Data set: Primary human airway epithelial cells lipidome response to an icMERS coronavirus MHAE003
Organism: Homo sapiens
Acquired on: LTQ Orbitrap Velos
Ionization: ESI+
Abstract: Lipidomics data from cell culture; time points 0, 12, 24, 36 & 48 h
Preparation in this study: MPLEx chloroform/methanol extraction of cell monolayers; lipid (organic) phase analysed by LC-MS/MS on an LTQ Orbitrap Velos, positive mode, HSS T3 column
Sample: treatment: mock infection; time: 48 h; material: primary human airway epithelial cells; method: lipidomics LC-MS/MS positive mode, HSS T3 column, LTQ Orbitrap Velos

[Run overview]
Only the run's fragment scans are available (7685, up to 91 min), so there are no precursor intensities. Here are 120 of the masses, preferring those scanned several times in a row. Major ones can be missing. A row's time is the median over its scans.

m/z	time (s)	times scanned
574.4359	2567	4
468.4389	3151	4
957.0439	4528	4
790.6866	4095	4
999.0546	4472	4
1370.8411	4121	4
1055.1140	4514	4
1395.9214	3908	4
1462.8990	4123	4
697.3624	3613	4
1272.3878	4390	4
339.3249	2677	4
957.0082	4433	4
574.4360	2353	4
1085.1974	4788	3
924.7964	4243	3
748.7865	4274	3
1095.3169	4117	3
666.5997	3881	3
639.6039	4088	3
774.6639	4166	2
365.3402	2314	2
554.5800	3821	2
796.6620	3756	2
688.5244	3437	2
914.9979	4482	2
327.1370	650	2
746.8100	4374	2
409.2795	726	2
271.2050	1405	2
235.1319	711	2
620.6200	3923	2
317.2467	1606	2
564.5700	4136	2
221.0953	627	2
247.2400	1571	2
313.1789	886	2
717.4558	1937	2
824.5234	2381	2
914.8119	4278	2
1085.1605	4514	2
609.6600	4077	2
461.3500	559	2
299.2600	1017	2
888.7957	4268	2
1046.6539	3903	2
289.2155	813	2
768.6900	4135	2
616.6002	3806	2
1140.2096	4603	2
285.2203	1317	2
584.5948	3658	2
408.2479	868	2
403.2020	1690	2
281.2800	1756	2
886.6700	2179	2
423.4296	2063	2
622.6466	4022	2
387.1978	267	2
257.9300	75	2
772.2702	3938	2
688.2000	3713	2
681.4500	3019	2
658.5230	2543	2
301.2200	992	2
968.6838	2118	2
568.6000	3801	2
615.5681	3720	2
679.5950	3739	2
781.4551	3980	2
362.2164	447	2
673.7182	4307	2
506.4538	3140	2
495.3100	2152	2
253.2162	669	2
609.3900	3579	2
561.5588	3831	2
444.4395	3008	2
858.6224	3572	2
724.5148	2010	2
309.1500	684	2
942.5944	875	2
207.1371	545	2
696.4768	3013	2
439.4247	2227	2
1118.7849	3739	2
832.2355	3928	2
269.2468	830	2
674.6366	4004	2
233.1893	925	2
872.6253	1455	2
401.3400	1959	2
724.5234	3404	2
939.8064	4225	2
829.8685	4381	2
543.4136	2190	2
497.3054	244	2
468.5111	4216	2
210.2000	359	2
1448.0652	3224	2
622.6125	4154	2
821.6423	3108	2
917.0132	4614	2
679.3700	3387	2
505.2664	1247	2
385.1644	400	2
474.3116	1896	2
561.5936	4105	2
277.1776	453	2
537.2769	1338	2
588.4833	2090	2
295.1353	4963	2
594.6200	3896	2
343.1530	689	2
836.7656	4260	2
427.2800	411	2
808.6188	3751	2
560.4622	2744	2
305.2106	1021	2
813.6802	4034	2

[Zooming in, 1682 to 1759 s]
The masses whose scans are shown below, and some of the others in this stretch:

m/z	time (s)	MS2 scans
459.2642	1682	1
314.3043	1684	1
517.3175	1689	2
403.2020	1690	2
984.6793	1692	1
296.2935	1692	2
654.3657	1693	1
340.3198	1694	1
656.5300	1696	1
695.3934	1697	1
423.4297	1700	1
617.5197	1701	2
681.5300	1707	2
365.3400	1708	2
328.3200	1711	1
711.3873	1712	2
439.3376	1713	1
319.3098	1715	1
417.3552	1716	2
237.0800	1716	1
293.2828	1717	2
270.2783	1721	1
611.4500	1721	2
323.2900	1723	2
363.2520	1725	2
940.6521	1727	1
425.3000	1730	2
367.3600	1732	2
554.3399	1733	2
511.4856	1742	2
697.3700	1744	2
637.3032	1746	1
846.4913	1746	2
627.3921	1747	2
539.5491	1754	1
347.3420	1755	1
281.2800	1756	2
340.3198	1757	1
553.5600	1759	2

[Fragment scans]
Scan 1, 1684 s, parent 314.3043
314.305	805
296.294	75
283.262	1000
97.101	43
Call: Composition C19H40NO2+; not identified further.
Fragment ions:
m/z 314.305 C19H40NO2+ (precursor)
m/z 296.294 C19H38NO+ loss of H2O
m/z 283.262 C18H35O2+ loss of CH5N
m/z 97.101 C7H13+

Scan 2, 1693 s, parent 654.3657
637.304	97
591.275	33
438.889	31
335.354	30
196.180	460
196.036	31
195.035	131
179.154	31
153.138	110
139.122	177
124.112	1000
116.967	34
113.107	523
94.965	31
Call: Fragments with one fitting formula: 153.138 C9H17N2+, 139.122 C8H15N2+, 124.112 C8H14N+, 113.107 C6H13N2+.

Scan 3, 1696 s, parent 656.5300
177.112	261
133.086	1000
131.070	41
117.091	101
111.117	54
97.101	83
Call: Tentatively CCCCCCCCCCCCCCCCOCCOCCOCCOCCOCCOCCOCCOCCOCCO or a related isomer (C34H70O10, [M+NH4]+).
Fragment ions:
m/z 131.070 C6H11O3+
m/z 117.091 C6H13O2+
m/z 111.117 C8H15+
m/z 97.101 C7H13+

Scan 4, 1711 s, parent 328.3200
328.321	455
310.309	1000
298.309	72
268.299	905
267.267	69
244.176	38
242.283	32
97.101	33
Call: Ion C20H42NO2+, likely [M+H]+ of C20H41NO2; structure open.
Structure candidates for C20H41NO2 [M+H]+, most likely first:
N-[(2S,3R)-3-hydroxyoctadecan-2-yl]acetamide, CCCCCCCCCCCCCCCC(O)C(C)NC(C)=O 0.10
N-(18-hydroxyoctadecyl)acetamide, CC(=O)NCCCCCCCCCCCCCCCCCCO 0.07
NAE 18:0, CCCCCCCCCCCCCCCCCC(=O)NCCO 0.04
something else 0.79
Fragment ions:
m/z 328.321 C20H42NO2+ (precursor)
m/z 310.309 C20H40NO+ loss of H2O
m/z 298.309 C19H40NO+ loss of CH2O
m/z 268.299 C18H38N+ loss of C2H4O2
m/z 267.267 C18H35O+ loss of C2H7NO

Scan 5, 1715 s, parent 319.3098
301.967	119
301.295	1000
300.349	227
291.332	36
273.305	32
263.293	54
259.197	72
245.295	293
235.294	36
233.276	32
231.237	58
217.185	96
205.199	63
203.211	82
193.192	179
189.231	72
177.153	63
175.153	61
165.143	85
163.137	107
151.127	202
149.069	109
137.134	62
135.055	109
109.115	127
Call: Tentative composition C21H39N2+.

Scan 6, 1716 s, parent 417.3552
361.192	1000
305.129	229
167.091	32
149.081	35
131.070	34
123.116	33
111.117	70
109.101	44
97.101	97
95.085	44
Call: Tentative composition C24H49O5+. Much of the strong signal is not assigned to this ion.

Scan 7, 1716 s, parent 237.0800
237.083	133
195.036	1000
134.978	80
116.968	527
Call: Likely inorganic or metal-containing ion.

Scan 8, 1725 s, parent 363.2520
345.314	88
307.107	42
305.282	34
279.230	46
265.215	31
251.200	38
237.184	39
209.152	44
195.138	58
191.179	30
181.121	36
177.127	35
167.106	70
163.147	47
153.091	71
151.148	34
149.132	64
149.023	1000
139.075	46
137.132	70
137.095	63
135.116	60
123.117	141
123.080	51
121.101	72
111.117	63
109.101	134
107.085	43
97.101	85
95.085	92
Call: Ion C22H35O4+, likely [M+H]+ of C22H34O4; structure open.
Fragment ions:
m/z 279.230 C18H31O2+ loss of C4H4O2
m/z 209.152 C13H21O2+
m/z 195.138 C12H19O2+
m/z 167.106 C10H15O2+
m/z 163.147 C12H19+
m/z 153.091 C9H13O2+
m/z 149.132 C11H17+
m/z 149.023 C8H5O3+
m/z 139.075 C8H11O2+
m/z 137.132 C10H17+
m/z 137.095 C9H13O+
m/z 135.116 C10H15+
m/z 123.117 C9H15+
m/z 123.080 C8H11O+
m/z 121.101 C9H13+
m/z 111.117 C8H15+
m/z 109.101 C8H13+
m/z 107.085 C8H11+
m/z 97.101 C7H13+
m/z 95.085 C7H11+

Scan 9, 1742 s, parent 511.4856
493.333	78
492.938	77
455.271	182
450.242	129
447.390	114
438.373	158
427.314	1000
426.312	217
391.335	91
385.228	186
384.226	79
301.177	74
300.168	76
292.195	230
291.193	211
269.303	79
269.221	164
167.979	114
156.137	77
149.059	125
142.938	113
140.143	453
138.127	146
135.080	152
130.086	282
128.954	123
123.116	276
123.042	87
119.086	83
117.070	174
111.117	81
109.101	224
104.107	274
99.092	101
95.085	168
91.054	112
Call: Fragments with one fitting formula: 140.143 C9H18N+, 138.127 C9H16N+, 123.116 C9H15+, 119.086 C9H11+, 117.070 C9H9+, 111.117 C8H15+, 109.101 C8H13+, 104.107 C5H14NO+, 99.092 C5H11N2+, 95.085 C7H11+, 91.054 C7H7+.

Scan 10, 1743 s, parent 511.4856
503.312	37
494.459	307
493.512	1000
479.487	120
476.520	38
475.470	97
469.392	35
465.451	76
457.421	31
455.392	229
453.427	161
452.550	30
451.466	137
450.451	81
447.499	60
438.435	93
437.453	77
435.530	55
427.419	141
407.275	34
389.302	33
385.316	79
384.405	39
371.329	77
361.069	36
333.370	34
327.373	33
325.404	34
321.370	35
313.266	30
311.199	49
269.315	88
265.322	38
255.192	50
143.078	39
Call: Neutral losses: NH3 to 494.459, C2H4O2 to 451.466.

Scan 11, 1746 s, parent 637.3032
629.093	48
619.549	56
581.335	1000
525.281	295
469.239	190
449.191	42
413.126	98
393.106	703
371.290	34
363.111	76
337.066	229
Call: Tentative composition C33H51O8P2+. This scan alone may not settle the call.

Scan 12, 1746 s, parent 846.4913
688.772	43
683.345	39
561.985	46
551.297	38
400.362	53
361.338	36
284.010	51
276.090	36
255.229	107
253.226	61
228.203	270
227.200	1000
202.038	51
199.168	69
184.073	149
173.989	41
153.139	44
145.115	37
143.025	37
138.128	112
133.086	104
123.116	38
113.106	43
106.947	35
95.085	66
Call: Fragments with one fitting formula: 138.128 C9H16N+, 95.085 C7H11+.

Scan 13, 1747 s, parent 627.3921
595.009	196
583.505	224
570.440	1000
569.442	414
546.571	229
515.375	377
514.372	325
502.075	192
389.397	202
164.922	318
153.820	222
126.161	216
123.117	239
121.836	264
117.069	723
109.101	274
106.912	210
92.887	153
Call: Fragments with one fitting formula: 123.117 C9H15+, 117.069 C9H9+, 109.101 C8H13+.

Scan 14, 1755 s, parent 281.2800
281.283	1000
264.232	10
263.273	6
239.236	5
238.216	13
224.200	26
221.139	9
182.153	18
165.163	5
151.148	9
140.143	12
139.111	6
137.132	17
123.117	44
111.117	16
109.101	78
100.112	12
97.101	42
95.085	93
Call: Ion C19H37O+, likely [M+H]+ of C19H36O; structure open.
Fragment ions:
m/z 281.283 C19H37O+ (precursor)
m/z 263.273 C19H35+ loss of H2O
m/z 239.236 C16H31O+ loss of C3H6
m/z 165.163 C12H21+
m/z 151.148 C11H19+
m/z 139.111 C9H15O+
m/z 137.132 C10H17+
m/z 123.117 C9H15+
m/z 111.117 C8H15+
m/z 109.101 C8H13+
m/z 97.101 C7H13+
m/z 95.085 C7H11+

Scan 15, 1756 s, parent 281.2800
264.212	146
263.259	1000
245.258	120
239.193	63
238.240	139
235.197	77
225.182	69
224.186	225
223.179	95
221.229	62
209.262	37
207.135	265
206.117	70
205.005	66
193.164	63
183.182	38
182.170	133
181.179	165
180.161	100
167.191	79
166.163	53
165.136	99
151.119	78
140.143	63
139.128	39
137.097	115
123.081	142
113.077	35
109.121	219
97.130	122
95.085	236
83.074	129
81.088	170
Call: No confident match or formula.

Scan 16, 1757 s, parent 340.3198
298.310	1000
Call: Composition C21H42NO2+; not identified further.
Fragment ions:
m/z 298.310 C19H40NO+ loss of C2H2O

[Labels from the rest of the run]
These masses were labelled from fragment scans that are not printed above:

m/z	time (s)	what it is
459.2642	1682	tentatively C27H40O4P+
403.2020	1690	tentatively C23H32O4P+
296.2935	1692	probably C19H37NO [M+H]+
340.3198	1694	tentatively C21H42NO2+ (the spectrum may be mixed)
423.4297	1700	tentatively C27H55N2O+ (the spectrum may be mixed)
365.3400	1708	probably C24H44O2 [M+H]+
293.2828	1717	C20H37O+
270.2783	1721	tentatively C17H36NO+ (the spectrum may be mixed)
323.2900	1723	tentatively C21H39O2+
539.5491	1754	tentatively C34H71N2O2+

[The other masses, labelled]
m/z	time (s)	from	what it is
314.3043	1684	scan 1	C19H40NO2+
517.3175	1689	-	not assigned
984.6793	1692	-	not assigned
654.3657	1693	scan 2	not assigned
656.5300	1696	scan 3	tentatively CCCCCCCCCCCCCCCCOCCOCCOCCOCCOCCOCCOCCOCCOCCO or an isomer, C34H70O10 [M+NH4]+, usually a lab contaminant
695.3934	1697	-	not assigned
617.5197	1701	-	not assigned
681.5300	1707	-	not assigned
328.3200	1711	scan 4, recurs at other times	probably C20H41NO2 [M+H]+ (perhaps background, or a peak's tail)
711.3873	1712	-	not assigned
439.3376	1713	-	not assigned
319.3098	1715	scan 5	tentatively C21H39N2+
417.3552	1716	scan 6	tentatively C24H49O5+ (the spectrum may be mixed)
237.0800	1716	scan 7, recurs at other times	probably an inorganic or metal-containing ion (perhaps background, or a peak's tail)
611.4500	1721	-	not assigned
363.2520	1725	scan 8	probably C22H34O4 [M+H]+
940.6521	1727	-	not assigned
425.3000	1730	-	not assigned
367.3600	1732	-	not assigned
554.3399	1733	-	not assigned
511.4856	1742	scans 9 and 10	not assigned
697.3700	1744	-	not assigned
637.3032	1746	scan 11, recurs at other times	tentatively C33H51O8P2+ (perhaps background, or a peak's tail)
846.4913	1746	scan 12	not assigned
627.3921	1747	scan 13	not assigned
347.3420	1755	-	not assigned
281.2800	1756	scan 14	probably C19H36O [M+H]+
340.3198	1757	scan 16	C21H42NO2+
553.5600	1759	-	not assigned